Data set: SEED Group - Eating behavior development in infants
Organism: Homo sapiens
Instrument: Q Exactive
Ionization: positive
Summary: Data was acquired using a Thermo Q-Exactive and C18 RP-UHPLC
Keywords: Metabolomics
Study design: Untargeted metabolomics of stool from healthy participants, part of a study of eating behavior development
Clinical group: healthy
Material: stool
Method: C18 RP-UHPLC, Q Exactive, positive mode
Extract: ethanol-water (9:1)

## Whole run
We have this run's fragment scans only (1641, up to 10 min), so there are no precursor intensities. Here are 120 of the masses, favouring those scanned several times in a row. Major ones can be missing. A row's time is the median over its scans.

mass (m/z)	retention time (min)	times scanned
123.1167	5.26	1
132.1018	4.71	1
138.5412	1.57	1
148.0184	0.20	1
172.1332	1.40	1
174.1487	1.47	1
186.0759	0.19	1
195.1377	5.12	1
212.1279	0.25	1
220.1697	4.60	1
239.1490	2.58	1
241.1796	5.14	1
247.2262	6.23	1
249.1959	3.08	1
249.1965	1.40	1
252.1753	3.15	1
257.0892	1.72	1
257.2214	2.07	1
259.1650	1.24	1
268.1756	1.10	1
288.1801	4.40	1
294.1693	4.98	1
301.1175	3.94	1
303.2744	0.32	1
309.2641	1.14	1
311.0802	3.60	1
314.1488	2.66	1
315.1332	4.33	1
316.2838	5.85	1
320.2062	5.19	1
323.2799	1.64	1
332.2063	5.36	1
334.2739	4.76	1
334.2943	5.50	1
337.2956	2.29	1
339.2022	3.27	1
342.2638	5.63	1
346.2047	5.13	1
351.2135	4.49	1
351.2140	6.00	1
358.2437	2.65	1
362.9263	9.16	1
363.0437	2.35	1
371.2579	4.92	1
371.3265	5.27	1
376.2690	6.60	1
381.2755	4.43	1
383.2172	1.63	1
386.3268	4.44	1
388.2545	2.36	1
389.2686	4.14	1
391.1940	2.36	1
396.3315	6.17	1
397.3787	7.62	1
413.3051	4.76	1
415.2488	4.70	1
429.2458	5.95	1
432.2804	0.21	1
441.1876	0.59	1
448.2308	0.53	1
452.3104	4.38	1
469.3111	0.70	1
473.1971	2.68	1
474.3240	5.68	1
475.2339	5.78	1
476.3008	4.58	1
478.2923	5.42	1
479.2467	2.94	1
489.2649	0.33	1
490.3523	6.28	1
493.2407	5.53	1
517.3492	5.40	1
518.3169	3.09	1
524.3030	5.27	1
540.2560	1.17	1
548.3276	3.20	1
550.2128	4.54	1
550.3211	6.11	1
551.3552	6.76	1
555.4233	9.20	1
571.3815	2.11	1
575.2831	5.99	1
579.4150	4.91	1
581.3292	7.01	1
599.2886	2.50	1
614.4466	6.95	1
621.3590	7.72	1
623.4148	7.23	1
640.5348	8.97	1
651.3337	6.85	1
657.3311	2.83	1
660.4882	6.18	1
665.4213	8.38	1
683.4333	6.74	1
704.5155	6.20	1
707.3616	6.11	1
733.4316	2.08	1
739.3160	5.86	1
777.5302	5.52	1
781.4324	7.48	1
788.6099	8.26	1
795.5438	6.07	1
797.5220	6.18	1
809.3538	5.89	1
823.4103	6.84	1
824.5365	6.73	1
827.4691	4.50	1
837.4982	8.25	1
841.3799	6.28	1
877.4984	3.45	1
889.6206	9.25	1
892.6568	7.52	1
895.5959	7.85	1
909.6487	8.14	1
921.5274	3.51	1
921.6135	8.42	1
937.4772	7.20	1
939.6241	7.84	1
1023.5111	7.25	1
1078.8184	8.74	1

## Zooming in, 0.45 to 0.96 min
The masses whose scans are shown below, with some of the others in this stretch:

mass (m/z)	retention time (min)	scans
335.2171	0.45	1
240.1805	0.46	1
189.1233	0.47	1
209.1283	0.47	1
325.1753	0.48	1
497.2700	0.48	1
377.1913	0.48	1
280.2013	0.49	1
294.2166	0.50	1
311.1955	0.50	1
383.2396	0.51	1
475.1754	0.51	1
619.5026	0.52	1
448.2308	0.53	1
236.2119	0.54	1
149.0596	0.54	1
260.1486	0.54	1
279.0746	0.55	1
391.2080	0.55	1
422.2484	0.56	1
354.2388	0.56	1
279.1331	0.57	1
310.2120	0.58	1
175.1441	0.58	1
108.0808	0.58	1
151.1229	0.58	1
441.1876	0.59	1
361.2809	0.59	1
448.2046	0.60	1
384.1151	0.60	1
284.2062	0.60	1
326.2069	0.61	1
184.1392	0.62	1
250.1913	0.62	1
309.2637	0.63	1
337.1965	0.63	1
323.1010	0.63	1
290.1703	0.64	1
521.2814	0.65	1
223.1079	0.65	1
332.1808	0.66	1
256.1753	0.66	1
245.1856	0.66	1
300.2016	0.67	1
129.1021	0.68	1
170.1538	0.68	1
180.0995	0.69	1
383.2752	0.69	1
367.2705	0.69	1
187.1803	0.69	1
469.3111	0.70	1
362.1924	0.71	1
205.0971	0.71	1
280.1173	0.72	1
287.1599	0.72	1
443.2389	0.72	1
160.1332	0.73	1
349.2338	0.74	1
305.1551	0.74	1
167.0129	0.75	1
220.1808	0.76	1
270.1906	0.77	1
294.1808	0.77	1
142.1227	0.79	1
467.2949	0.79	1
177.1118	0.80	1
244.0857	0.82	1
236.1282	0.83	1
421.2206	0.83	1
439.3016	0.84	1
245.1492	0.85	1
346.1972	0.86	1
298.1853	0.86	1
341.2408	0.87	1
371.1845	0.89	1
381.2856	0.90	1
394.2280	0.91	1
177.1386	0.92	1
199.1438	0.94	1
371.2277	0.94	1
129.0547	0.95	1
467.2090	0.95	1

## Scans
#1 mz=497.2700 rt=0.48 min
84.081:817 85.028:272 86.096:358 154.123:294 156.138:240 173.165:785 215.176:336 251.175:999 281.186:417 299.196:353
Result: Neutral losses: C12H20O10 to 173.165. Small ions: 173.165 C9H21N2O+, 154.123 C9H16NO+, 86.096 C5H12N+, 85.028 C4H5O2+, 84.081 C5H10N+. Formula candidates: C21H41N2O11+, score 0.71.

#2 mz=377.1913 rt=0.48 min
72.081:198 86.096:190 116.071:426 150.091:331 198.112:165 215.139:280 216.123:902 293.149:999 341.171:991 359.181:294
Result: Ion C16H29N2O8+, likely [M+H]+ of C16H28N2O8; structure open. Class: Carboxylic acids and derivatives.
Chance of each structure for C16H28N2O8 [M+H]+: CC(C)C(NCC(=O)C(O)C(O)C(O)CO)C(=O)N1CCCC1C(=O)O (in silico) 0.09; CC(C)C(NCC1(O)OC(CO)C(O)C1O)C(=O)N1CCCC1C(=O)O (in silico) 0.05; none of these 0.86

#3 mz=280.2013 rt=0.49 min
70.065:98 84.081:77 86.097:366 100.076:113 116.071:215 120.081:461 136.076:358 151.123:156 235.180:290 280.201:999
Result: Neutral losses: CH3NO to 235.180. Small ions: 151.123 C9H15N2+, 136.076 C8H10NO+, 120.081 C8H10N+, 116.071 C5H10NO2+, 86.097 C5H12N+. Formula candidates: C15H26N3O2+, score 0.29.

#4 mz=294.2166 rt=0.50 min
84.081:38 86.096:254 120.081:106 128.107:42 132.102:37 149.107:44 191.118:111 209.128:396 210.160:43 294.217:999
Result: Ion formula probably C16H28N3O2+.

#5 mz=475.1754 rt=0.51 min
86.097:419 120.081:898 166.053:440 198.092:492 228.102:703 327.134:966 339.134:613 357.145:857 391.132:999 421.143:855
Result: Likely metal adduct ion.

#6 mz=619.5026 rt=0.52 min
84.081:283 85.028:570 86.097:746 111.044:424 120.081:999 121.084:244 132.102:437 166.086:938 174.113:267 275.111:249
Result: Small ions: 132.102 C6H14NO2+, 120.081 C8H10N+, 111.044 C6H7O2+, 86.097 C5H12N+, 85.028 C4H5O2+.

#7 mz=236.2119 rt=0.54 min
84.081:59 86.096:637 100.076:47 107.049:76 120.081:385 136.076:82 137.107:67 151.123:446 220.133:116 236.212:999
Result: Ion formula probably C14H26N3+.

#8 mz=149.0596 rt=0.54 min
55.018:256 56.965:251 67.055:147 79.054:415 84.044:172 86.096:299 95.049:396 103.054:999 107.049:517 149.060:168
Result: Fragment formulas: 107.049 C7H7O+, 103.054 C8H7+. Level 4: C9H9O2+.

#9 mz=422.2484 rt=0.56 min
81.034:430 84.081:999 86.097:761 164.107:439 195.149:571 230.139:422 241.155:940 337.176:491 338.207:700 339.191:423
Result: Fragments: 338.207 C17H28N3O4+, 241.155 C12H21N2O3+, 86.097 C5H12N+, 84.081 C5H10N+. Ion C18H36N3O8+, likely [M+H]+ of C18H35N3O8; structure open. Class: Carboxylic acids and derivatives.

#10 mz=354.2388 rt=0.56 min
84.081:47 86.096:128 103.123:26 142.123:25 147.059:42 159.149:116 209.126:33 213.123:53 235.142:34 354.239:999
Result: Fragments: 213.123 C10H17N2O3+, 159.149 C8H19N2O+, 142.123 C8H16NO+, 103.123 C5H15N2+, 86.096 C5H12N+, 84.081 C5H10N+. Ion formula probably C18H32N3O4+.

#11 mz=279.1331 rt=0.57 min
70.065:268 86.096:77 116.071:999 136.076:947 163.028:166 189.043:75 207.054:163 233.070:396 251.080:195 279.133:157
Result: Composition C14H19N2O4+; not identified further. Class: Carboxylic acids and derivatives. May be an in-source fragment.

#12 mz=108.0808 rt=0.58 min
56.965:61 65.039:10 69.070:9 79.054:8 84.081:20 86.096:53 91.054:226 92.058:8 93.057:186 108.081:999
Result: Assigned ions: 91.054 C7H7+, 65.039 C5H5+. Ion C7H10N+, likely [M+H]+ of C7H9N; structure open. Class: Benzene and substituted derivatives.
Chance of each structure for C7H9N [M+H]+: 4-Methylaniline, Cc1ccc(N)cc1 0.19; o-Toluidine, Cc1ccccc1N 0.15; none of these 0.66

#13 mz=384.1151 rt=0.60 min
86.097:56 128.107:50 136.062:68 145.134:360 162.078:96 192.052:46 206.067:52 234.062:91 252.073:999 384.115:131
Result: Characteristic ions: 136.062 protonated adenine. [M+H]+ of C14H17N5O8. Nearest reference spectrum S-N6-succinyladenosine, O=C(O)CC(Nc1ncnc2c1ncn2C1OC(CO)C(O)C1O)C(=O)O; the fit is partial, so an isomer is as likely. (Nucleosides, nucleotides, and analogues > Purine nucleosides)

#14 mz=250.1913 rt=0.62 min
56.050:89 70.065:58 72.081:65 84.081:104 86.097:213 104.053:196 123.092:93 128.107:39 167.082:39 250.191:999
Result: Ion C14H24N3O+, likely [M+H]+ of C14H23N3O; structure open. Class: Carboxylic acids and derivatives. A better scan would help confirm this.
Chance of each structure for C14H23N3O [M+H]+: 2-amino-N-(5-aminopentyl)-3-phenylpropanamide, NCCCCCNC(=O)C(N)Cc1ccccc1 (in silico) 0.18; none of these 0.82

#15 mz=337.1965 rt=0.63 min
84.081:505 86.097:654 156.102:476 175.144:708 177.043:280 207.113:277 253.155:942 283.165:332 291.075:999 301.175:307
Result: Neutral losses: 2 H2O to 301.175, 3 H2O to 283.165, C6H10O5 to 175.144. Assigned product ions: 253.155 C13H21N2O3+, 175.144 C8H19N2O2+, 86.097 C5H12N+. Ion C14H29N2O7+, likely [M+H]+ of C14H28N2O7; structure open.

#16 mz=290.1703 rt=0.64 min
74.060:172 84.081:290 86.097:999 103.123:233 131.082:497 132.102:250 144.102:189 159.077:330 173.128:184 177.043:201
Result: Assigned ions: 131.082 C5H11N2O2+, 86.097 C5H12N+. Ion C12H24N3O5+, likely [M+H]+ of C12H23N3O5; structure open.
Chance of each structure for C12H23N3O5 [M+H]+: Ser-Ala-Ile, CCC(C)C(NC(=O)C(C)NC(=O)C(N)CO)C(=O)O 0.08; Thr-Gly-Ile, CCC(C)C(NC(=O)CNC(=O)C(N)C(C)O)C(=O)O 0.05; Ala-Ser-Ile, CCC(C)C(NC(=O)C(CO)NC(=O)C(C)N)C(=O)O 0.04; none of these 0.83

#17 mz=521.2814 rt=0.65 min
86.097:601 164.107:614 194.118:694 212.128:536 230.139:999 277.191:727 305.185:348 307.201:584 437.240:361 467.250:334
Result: Ion C22H41N4O10+, likely [M+H]+ of C22H40N4O10; structure open. Class: Carboxylic acids and derivatives.

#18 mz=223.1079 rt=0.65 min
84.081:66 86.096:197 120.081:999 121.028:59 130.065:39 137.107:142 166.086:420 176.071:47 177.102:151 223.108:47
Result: Assigned product ions: 177.102 C10H13N2O+, 166.086 C9H12NO2+, 120.081 C8H10N+. C11H14N2O3, [M+H]+: Glycyl-L-phenylalanine or an isomer (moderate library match). NCC(=O)NC(Cc1ccccc1)C(=O)O

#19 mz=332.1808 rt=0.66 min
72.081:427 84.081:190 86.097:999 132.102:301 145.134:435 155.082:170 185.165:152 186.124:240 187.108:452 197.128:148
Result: Fragments: 187.108 C8H15N2O3+, 145.134 C7H17N2O+, 86.097 C5H12N+, 72.081 C4H10N+. Ion C14H26N3O6+, likely [M+H]+ of C14H25N3O6; structure open.

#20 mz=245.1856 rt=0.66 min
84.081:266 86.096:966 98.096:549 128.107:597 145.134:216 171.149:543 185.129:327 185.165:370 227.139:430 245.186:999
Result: Neutral losses: C2H4O2 to 185.165. Ion C12H25N2O3+, likely [M+H]+ of C12H24N2O3; structure open.

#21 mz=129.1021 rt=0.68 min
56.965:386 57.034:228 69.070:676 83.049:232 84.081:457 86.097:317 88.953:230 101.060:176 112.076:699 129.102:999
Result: Composition C6H13N2O+; not identified further. This ion alone may not settle the call.

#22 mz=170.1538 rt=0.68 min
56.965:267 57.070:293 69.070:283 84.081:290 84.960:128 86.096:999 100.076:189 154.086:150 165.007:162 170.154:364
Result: Peaks explained: 86.096 C5H12N+, 84.081 C5H10N+, 69.070 C5H9+, 57.070 C4H9+. Ion C10H20NO+, likely [M+H]+ of C10H19NO; structure open.

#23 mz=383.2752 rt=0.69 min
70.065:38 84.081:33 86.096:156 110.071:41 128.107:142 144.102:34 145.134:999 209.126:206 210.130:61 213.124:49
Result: Small ions: 145.134 C7H17N2O+, 86.096 C5H12N+. Formula candidates: C17H39N2O7+, score 0.09.

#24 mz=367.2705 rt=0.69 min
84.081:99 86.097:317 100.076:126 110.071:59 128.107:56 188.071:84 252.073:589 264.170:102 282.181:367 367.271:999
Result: Ion formula probably C19H35N4O3+. The call may need more than this one scan.
Chance of each structure for C19H34N4O3 [M+H]+: NCCCNCCCCNCCCNC(=O)CCc1ccc(O)c(O)c1 0.45; none of these 0.55

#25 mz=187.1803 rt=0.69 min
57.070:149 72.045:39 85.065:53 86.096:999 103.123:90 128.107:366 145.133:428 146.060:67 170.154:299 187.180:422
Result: Comes out with scan 22, and the two masses fit one molecule, C10H19NO, as [M+H]+ there and [M+NH4]+ here. So this ion is probably C10H23N2O+.

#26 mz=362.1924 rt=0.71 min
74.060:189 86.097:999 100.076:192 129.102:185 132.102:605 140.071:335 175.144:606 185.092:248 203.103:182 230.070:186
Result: Ion C15H28N3O7+, likely [M+H]+ of C15H27N3O7; structure open.

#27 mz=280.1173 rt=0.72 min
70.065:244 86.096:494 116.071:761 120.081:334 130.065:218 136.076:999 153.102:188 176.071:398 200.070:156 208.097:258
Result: Ion formula probably C14H18NO5+.

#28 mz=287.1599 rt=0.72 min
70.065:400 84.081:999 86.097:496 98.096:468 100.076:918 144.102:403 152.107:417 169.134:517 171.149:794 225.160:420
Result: Fragment formulas: 100.076 C5H10NO+, 84.081 C5H10N+. Ion C13H23N2O5+, likely [M+H]+ of C13H22N2O5; structure open.

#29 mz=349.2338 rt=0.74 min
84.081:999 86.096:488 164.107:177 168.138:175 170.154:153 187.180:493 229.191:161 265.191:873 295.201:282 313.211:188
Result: Neutral losses: C6H10O5 to 187.180. Assigned ions: 265.191 C15H25N2O2+, 187.180 C10H23N2O+, 86.096 C5H12N+, 84.081 C5H10N+. Ion C16H33N2O6+, likely [M+H]+ of C16H32N2O6; structure open.

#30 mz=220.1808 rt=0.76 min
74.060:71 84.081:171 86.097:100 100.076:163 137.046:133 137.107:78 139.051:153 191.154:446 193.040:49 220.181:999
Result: Assigned ions: 191.154 C12H19N2+, 137.107 C8H13N2+, 86.097 C5H12N+, 84.081 C5H10N+. Ion C13H22N3+, likely [M+H]+ of C13H21N3; structure open.

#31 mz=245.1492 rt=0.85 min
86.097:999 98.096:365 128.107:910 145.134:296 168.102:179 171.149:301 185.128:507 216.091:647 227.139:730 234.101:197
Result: Ion C11H21N2O4+, likely [M+H]+ of C11H20N2O4; structure open.
Chance of each structure for C11H20N2O4 [M+H]+: CC(=O)NCCCCCNC(=O)CCC(=O)O (in silico) 0.20; none of these 0.80

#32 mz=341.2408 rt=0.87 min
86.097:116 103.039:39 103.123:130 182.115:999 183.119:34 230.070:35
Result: Ion formula probably C16H34N2NaO4+.

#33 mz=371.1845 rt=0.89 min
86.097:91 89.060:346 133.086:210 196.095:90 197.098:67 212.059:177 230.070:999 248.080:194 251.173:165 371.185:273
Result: Small ions: 89.060 C4H9O2+, 86.097 C5H12N+.

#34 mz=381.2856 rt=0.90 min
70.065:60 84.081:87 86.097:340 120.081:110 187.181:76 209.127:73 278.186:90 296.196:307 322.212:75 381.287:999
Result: Neutral losses: C3H9N to 322.212. Small ions: 120.081 C8H10N+, 86.097 C5H12N+, 84.081 C5H10N+, 70.065 C4H8N+. Formula candidates: C20H37N4O3+, score 0.23.

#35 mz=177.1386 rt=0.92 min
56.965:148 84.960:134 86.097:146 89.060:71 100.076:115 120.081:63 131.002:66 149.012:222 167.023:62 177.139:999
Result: Peaks explained: 120.081 C8H10N+, 86.097 C5H12N+. Ion formula probably C11H17N2+.

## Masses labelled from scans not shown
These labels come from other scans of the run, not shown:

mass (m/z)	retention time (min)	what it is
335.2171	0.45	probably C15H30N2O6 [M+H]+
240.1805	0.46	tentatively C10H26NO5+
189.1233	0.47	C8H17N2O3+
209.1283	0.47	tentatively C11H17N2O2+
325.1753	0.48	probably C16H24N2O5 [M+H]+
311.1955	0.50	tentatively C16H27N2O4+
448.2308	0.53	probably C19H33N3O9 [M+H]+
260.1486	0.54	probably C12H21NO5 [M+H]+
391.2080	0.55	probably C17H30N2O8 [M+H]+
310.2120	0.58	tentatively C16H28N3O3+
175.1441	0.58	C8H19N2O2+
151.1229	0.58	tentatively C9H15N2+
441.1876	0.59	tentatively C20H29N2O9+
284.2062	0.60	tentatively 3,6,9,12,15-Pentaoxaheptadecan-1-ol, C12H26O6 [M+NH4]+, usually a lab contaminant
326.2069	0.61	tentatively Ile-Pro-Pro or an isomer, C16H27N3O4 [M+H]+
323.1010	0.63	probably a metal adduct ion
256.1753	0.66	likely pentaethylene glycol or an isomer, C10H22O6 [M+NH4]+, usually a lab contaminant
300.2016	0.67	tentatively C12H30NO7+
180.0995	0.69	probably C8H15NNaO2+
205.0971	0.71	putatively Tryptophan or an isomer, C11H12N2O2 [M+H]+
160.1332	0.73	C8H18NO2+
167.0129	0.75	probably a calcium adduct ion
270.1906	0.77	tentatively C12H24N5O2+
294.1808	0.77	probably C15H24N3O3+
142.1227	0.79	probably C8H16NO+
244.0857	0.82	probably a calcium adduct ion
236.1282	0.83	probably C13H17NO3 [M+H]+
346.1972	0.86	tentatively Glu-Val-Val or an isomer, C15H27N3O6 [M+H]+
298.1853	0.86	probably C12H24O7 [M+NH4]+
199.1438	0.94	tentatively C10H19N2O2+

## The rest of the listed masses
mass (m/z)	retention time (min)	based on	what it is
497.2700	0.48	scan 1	unknown
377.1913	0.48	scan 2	probably C16H28N2O8 [M+H]+
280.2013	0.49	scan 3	unknown
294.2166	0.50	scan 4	tentatively C16H28N3O2+
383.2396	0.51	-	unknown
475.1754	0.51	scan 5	probably a metal adduct ion
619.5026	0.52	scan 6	unknown
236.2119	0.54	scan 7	tentatively C14H26N3+
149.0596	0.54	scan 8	C9H9O2+
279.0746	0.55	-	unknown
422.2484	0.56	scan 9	probably C18H35N3O8 [M+H]+
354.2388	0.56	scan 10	tentatively C18H32N3O4+
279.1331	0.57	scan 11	C14H19N2O4+
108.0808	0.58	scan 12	probably C7H9N [M+H]+
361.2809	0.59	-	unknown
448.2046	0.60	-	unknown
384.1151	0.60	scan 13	tentatively S-N6-succinyladenosine or an isomer, C14H17N5O8 [M+H]+
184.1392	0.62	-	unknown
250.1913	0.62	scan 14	probably C14H23N3O [M+H]+
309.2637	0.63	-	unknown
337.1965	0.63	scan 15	probably C14H28N2O7 [M+H]+
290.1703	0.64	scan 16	probably C12H23N3O5 [M+H]+
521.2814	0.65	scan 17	probably C22H40N4O10 [M+H]+
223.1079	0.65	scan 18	tentatively Glycyl-L-phenylalanine or an isomer, C11H14N2O3 [M+H]+
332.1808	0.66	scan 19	probably C14H25N3O6 [M+H]+
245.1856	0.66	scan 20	probably C12H24N2O3 [M+H]+
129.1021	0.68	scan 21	probably C6H13N2O+
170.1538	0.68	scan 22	probably C10H19NO [M+H]+
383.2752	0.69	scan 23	unknown
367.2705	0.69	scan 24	tentatively C19H35N4O3+
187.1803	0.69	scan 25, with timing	probably [M+NH4]+ of the molecule that gives 170.1538 (C10H19NO)
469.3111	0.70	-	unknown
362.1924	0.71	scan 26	probably C15H27N3O7 [M+H]+
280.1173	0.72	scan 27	tentatively C14H18NO5+
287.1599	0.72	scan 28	probably C13H22N2O5 [M+H]+
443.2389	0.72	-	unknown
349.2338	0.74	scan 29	probably C16H32N2O6 [M+H]+
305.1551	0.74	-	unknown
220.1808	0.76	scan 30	probably C13H21N3 [M+H]+
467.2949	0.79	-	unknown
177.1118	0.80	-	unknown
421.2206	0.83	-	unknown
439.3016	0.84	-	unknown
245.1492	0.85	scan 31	probably C11H20N2O4 [M+H]+
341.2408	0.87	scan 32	tentatively C16H34N2NaO4+
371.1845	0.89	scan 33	unknown
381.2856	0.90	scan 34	unknown
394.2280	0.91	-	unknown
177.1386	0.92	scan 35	tentatively C11H17N2+
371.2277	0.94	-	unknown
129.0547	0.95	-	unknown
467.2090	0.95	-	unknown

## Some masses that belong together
- At 0.68 min, 2 masses probably come from one molecule, C10H19NO: 170.1538 [M+H]+ and 187.1803 [M+NH4]+.